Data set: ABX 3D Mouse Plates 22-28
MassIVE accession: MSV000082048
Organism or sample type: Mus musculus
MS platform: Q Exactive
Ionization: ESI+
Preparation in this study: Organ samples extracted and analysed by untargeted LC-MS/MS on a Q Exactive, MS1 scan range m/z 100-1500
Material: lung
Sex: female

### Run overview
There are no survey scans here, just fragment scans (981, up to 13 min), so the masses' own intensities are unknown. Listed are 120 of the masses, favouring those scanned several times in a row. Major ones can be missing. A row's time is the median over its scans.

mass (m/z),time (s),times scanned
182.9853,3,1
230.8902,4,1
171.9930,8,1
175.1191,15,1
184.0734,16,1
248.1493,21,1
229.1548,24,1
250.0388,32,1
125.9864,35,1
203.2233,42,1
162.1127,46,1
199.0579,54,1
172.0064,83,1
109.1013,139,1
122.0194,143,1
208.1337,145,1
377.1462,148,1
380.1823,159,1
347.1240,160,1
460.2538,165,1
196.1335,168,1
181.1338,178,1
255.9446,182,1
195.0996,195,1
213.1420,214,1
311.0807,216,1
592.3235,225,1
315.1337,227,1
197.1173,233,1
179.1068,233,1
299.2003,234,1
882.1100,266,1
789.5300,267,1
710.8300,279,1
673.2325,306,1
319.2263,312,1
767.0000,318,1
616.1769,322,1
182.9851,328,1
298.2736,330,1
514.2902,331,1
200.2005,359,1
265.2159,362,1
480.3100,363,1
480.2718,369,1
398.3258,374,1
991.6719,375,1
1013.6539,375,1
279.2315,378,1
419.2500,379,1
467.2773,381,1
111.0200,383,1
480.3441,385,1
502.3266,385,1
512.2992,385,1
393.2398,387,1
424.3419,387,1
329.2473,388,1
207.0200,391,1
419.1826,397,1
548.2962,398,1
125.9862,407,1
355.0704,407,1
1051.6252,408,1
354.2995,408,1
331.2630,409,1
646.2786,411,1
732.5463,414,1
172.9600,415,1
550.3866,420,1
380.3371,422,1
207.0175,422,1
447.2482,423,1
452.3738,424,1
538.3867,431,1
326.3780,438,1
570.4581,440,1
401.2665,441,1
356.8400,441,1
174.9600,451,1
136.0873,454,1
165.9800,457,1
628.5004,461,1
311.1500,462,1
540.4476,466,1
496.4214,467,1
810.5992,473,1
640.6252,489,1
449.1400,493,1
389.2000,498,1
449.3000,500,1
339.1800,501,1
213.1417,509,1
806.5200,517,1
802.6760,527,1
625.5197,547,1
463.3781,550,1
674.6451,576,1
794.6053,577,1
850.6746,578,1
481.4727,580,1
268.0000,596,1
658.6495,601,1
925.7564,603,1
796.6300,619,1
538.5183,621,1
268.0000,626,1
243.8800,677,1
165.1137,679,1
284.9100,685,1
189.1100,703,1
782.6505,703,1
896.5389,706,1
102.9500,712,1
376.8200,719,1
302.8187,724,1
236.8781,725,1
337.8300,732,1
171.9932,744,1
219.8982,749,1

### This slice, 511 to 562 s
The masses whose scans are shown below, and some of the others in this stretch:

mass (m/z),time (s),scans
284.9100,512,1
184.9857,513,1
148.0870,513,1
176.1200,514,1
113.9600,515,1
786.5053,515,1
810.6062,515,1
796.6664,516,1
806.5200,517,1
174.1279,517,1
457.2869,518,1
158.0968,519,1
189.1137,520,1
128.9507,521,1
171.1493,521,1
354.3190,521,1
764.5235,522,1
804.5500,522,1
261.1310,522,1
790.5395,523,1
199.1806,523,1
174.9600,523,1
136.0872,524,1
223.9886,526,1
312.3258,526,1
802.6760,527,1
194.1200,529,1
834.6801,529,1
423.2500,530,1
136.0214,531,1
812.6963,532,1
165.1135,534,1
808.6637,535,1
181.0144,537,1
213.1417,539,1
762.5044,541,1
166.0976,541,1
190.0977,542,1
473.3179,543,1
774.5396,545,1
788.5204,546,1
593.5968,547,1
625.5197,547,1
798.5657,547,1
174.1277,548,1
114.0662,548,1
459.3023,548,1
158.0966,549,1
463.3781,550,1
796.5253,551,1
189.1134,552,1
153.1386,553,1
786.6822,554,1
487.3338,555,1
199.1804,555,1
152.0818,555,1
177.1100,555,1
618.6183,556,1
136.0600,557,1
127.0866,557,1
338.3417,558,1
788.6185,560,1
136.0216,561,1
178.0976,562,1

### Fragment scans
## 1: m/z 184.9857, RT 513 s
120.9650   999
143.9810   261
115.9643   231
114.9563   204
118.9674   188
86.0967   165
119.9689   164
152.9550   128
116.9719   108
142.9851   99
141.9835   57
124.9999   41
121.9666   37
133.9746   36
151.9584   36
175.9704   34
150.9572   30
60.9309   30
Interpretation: Likely inorganic or metal-containing ion. Estimated probability 0.80.

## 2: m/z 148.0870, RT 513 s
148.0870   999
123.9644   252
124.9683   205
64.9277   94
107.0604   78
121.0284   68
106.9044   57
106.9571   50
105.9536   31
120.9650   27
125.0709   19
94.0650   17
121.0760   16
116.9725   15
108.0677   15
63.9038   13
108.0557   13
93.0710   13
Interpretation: Tentative composition C8H10N3+.

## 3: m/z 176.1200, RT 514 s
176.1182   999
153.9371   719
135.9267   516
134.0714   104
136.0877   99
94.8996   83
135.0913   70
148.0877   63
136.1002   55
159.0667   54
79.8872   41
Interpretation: Likely inorganic or metal-containing ion. A better scan would help confirm this. Estimated probability 0.77.

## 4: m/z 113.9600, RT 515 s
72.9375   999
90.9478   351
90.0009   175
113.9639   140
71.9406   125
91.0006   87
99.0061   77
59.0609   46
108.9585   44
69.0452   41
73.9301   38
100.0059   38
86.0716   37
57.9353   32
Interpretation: Likely inorganic or metal-containing ion. Estimated probability 0.80.

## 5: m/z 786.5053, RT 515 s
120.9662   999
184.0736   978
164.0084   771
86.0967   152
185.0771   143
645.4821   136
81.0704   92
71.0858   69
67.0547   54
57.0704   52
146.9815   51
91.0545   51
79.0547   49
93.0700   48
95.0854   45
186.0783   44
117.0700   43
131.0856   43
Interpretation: Tentative composition C43H74NNaO8P+. Estimated probability 0.59.
Peak assignments: 57.0704 C4H9+; 67.0547 C5H7+; 71.0858 C5H11+; 79.0547 C6H7+; 81.0704 C6H9+; 86.0967 C5H12N+; 91.0545 C7H7+; 93.0700 C7H9+; 95.0854 C7H11+; 117.0700 C9H9+; 131.0856 C10H11+; 146.9815 C2H5NaO4P+; 164.0084 C2H8NNaO4P+

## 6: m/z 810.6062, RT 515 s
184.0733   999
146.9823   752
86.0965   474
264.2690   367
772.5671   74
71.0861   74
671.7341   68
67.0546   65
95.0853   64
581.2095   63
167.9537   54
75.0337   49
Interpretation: Small ions: 95.0853 C7H11+, 86.0965 C5H12N+, 71.0861 C5H11+, 67.0546 C5H7+. No confident formula. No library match.

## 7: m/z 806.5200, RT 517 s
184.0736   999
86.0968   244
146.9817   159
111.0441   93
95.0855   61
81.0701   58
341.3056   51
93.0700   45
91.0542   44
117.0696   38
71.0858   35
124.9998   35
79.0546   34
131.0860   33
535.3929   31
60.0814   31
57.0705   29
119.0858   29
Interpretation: Small ions: 111.0441 C6H7O2+, 95.0855 C7H11+, 86.0968 C5H12N+, 81.0701 C6H9+. No confident formula. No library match.

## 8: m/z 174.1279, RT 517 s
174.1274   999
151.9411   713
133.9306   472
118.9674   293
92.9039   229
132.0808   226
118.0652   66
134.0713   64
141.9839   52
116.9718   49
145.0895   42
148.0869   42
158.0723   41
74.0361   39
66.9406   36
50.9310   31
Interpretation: Tentative composition C12H16N+.

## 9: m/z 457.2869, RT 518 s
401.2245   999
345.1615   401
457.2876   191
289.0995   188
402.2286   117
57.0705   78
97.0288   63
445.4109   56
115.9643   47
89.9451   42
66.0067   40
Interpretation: Tentative composition C28H42O3P+. Estimated probability 0.71.
Candidates for C28H41O3P [M+H]+, with the chance of each: 0.27 CC(C)(C)c1cc(C(C)(C)C)c2op(O)oc3c(C(C)(C)C)cc(C(C)(C)C)cc3c2c1; 0.73 something else
Peak assignments: 57.0705 C4H9+; 289.0995 C16H18O3P+ loss of C12H24; 345.1615 C20H26O3P+ loss of C8H16; 401.2245 C24H34O3P+ loss of C4H8; 457.2876 C28H42O3P+ precursor

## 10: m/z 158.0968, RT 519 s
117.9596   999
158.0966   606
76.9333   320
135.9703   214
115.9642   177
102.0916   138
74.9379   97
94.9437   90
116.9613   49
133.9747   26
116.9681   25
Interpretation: Likely inorganic or metal-containing ion. Estimated probability 0.80.

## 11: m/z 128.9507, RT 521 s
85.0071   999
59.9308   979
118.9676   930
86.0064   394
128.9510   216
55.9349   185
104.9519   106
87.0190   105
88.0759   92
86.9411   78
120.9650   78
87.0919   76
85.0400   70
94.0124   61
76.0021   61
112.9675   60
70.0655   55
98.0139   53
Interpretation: Likely inorganic or metal-containing ion. Estimated probability 0.80.

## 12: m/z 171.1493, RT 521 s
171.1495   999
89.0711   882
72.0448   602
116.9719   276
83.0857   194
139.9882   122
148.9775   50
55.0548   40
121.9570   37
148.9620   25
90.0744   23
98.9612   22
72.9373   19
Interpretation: [M+H]+ of C9H18N2O; best candidate, uncertain: 3-Cyclohexyl-1,1-dimethylurea, CN(C)C(=O)NC1CCCCC1. Estimated probability 0.58.
Candidates for C9H18N2O [M+H]+, with the chance of each: 0.58 3-Cyclohexyl-1,1-dimethylurea, CN(C)C(=O)NC1CCCCC1; 0.42 something else
Peak assignments: 55.0548 C4H7+ loss of C5H12N2O; 72.0448 C3H6NO+ loss of C6H13N; 83.0857 C6H11+ loss of C3H8N2O; 89.0711 C3H9N2O+ loss of C6H10; 171.1495 C9H19N2O+ precursor

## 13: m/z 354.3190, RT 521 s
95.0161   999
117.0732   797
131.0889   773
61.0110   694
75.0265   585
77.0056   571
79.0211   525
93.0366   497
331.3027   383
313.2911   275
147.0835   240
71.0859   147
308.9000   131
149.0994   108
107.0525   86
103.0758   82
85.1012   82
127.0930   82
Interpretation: Small ions: 103.0758 C5H11O2+, 85.1012 C6H13+, 71.0859 C5H11+. No confident formula. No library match.

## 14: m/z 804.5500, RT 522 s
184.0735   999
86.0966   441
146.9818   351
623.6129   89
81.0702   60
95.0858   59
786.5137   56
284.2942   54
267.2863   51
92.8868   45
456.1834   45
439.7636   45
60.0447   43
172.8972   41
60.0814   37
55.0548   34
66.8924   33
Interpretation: Tentative composition C44H80NNaO8P+. Estimated probability 0.88. Likely class: Glycerophospholipids.
Peak assignments: 60.0447 C2H6NO+; 81.0702 C6H9+; 86.0966 C5H12N+; 95.0858 C7H11+; 146.9818 C2H5NaO4P+; 284.2942 C18H38NO+; 623.6129 C42H80NaO+ loss of C2NO7P

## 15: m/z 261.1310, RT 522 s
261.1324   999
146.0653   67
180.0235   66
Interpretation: The ion is C10H22NaO6+. This ion alone may not settle the call.

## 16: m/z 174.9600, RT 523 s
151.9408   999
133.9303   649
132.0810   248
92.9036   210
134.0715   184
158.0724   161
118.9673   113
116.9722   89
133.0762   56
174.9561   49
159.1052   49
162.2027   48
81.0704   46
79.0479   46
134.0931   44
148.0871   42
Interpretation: Likely inorganic or metal-containing ion. A better scan would help confirm this. Estimated probability 0.78.

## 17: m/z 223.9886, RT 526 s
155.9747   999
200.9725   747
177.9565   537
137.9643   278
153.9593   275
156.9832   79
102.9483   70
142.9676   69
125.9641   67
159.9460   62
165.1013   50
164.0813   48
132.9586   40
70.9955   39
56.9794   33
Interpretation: Likely inorganic or metal-containing ion. Estimated probability 0.80.

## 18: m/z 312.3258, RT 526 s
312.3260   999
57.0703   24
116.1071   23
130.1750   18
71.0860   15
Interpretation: Ion C20H42NO+, likely [M+H]+ of C20H41NO; structure open. Estimated probability 0.76.
Candidates for C20H41NO [M+H]+, with the chance of each: 0.22 Icosanamide, CCCCCCCCCCCCCCCCCCCC(N)=O; 0.05 N-tetradecylhexanamide, CCCCCCCCCCCCCCNC(=O)CCCCC; 0.03 2-methyl-N-tetradecylpentanamide, CCCCCCCCCCCCCCNC(=O)C(C)CCC; 0.70 something else
Peak assignments: 57.0703 C4H9+; 71.0860 C5H11+; 116.1071 C6H14NO+ loss of C14H28; 312.3260 C20H42NO+ precursor

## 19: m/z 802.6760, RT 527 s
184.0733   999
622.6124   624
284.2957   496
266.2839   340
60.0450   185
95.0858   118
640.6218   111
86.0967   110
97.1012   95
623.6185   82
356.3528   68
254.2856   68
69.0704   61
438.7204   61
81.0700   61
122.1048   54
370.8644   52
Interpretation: Neutral losses: C6H10O5 to 640.6218, C6H12O6 to 622.6124. Small ions: 97.1012 C7H13+, 95.0858 C7H11+, 86.0967 C5H12N+, 81.0700 C6H9+, 69.0704 C5H9+, 60.0450 C2H6NO+. No confident formula. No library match.

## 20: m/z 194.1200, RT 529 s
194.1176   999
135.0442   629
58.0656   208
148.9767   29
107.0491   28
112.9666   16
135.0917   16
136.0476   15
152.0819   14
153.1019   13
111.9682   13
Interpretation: Ion C11H16NO2+, likely [M+H]+ of C11H15NO2; structure open. Estimated probability 0.87.
Candidates for C11H15NO2 [M+H]+, with the chance of each: 0.36 Butyl 4-aminobenzoate, CCCCOC(=O)c1ccc(N)cc1; 0.04 pentyl pyridine-4-carboxylate, CCCCCOC(=O)c1ccncc1; 0.60 something else
Peak assignments: 58.0656 C3H8N+ loss of C8H8O2; 107.0491 C7H7O+ loss of C4H9NO; 135.0442 C8H7O2+ loss of C3H9N; 194.1176 C11H16NO2+ precursor

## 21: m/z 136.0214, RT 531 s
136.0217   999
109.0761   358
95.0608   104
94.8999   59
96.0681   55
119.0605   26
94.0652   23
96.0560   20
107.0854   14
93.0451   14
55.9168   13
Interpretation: No confident formula. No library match.

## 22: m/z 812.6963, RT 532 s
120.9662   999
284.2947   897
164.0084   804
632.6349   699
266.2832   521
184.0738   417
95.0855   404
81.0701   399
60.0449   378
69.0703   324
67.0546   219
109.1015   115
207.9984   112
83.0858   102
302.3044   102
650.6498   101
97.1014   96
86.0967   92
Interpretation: Neutral losses: C6H12O6 to 632.6349. Small ions: 109.1015 C8H13+, 97.1014 C7H13+, 95.0855 C7H11+, 86.0967 C5H12N+, 83.0858 C6H11+, 81.0701 C6H9+, 69.0703 C5H9+, 67.0546 C5H7+, 60.0449 C2H6NO+. No confident formula. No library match.

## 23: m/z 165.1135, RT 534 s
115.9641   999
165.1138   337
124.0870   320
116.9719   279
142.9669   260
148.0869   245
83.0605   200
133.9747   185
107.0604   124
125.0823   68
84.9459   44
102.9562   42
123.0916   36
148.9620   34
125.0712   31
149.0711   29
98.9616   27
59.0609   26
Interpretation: The ion is C8H13N4+. A better scan would help confirm this. Much of the strong signal is not assigned to this ion.

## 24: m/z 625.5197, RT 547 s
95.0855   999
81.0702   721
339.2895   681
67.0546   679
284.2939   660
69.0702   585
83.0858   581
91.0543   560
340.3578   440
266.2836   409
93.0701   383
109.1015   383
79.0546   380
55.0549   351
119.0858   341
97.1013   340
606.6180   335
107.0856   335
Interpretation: Ion C41H69O4+, likely [M+H-H2O]+ of C41H70O5; structure open. Estimated probability 0.87.
Peak assignments: 55.0549 C4H7+; 67.0546 C5H7+; 69.0702 C5H9+; 79.0546 C6H7+; 81.0702 C6H9+; 83.0858 C6H11+; 91.0543 C7H7+; 93.0701 C7H9+; 95.0855 C7H11+; 97.1013 C7H13+; 107.0856 C8H11+; 109.1015 C8H13+; 119.0858 C9H11+; 339.2895 C21H39O3+

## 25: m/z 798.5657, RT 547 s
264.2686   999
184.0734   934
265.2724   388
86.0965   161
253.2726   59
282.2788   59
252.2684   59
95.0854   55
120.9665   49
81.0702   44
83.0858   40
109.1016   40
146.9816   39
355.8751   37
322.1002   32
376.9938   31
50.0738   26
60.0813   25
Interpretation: Small ions: 95.0854 C7H11+, 86.0965 C5H12N+. No confident formula. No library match.

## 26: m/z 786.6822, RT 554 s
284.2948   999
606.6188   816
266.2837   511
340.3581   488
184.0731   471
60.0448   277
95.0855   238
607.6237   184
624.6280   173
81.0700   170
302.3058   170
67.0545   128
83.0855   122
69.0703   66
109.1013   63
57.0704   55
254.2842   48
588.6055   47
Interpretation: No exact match. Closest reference: HexCer 34:0;O2 ([M+H]+ 702.5878), shifted by +84.0939 (+C6H12). Ion C46H92NO8+, neutral C46H91NO8. The formula is firmer than the structure.
Peak assignments: 95.0855 C7H11+; 266.2837 C18H36N+; 284.2948 C18H38NO+; 302.3058 C18H40NO2+; 340.3581 C22H46NO+; 606.6188 C40H80NO2+ loss of C6H12O6

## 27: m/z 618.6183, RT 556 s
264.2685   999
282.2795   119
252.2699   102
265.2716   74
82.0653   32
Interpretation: Level 3: Cer 18:1;O2/23:0 | C41H81NO3 | [M+H-H2O]+. Double-bond positions are not determined.
Peak assignments: 252.2699 C17H34N+; 264.2685 C18H34N+; 282.2795 C18H36NO+

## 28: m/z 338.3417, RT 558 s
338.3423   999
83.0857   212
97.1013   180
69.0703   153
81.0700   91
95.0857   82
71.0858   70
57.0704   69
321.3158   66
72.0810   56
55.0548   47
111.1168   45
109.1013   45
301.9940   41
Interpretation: The ion is C22H44NO+. Estimated probability 1.00.
Peak assignments: 55.0548 C4H7+; 57.0704 C4H9+; 69.0703 C5H9+; 71.0858 C5H11+; 72.0810 C4H10N+; 81.0700 C6H9+; 83.0857 C6H11+; 95.0857 C7H11+; 97.1013 C7H13+; 109.1013 C8H13+; 111.1168 C8H15+; 321.3158 C22H41O+ loss of NH3; 338.3423 C22H44NO+ precursor

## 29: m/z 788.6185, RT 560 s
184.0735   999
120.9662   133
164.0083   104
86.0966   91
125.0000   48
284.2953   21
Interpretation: [M+H]+ of PC 36:1, C44H86NO8P (rule-based lipid annotation).
Peak assignments: 86.0966 C5H12N+; 125.0000 C2H6O4P+; 184.0735 C5H15NO4P+

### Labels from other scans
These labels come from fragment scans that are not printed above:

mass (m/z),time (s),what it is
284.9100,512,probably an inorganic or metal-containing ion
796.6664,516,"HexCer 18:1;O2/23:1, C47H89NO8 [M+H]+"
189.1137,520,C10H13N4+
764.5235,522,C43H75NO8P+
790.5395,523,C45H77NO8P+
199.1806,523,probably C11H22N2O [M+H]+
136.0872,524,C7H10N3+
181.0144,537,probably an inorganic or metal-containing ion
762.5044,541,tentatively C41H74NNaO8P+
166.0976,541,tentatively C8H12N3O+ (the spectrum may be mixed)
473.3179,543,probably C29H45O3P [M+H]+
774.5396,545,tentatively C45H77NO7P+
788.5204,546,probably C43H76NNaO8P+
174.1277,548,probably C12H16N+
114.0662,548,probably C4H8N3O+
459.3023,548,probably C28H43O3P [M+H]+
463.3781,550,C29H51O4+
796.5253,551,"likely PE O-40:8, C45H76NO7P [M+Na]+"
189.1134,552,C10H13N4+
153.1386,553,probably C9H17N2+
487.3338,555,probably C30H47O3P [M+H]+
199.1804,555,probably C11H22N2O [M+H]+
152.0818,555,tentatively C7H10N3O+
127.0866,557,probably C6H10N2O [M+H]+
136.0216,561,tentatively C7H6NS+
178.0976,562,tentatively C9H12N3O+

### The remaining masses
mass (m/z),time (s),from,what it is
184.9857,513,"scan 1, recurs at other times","probably an inorganic or metal-containing ion (perhaps background, or a peak's tail)"
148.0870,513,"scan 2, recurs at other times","tentatively C8H10N3+ (perhaps background, or a peak's tail)"
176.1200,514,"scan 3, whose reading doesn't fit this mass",unassigned
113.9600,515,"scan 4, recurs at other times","probably an inorganic or metal-containing ion (perhaps background, or a peak's tail)"
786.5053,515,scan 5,tentatively C43H74NNaO8P+
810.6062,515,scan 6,unassigned
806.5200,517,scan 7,unassigned
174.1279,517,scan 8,tentatively C12H16N+
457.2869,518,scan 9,tentatively C28H42O3P+
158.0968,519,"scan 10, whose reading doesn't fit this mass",unassigned
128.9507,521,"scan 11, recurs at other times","probably an inorganic or metal-containing ion (perhaps background, or a peak's tail)"
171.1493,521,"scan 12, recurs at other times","tentatively 3-Cyclohexyl-1,1-dimethylurea, C9H18N2O [M+H]+ (perhaps background, or a peak's tail)"
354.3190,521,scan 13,unassigned
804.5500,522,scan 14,tentatively C44H80NNaO8P+
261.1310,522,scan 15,probably C10H22NaO6+
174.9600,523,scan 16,probably an inorganic or metal-containing ion
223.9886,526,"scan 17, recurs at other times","probably an inorganic or metal-containing ion (perhaps background, or a peak's tail)"
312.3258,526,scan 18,probably C20H41NO [M+H]+
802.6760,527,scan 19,unassigned
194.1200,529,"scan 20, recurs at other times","probably C11H15NO2 [M+H]+ (perhaps background, or a peak's tail)"
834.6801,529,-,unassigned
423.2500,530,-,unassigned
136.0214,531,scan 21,unassigned
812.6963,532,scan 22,unassigned
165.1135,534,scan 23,probably C8H13N4+ (the spectrum may be mixed)
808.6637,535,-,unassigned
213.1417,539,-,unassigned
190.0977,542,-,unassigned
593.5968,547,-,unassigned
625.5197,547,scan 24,probably C41H70O5 [M+H-H2O]+
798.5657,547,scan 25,unassigned
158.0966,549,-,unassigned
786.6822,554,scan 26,probably C46H91NO8 [M+H]+
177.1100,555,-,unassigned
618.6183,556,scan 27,"Cer 18:1;O2/23:0, C41H81NO3 [M+H-H2O]+"
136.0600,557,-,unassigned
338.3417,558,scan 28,C22H44NO+
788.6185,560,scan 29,"PC 36:1, C44H86NO8P [M+H]+"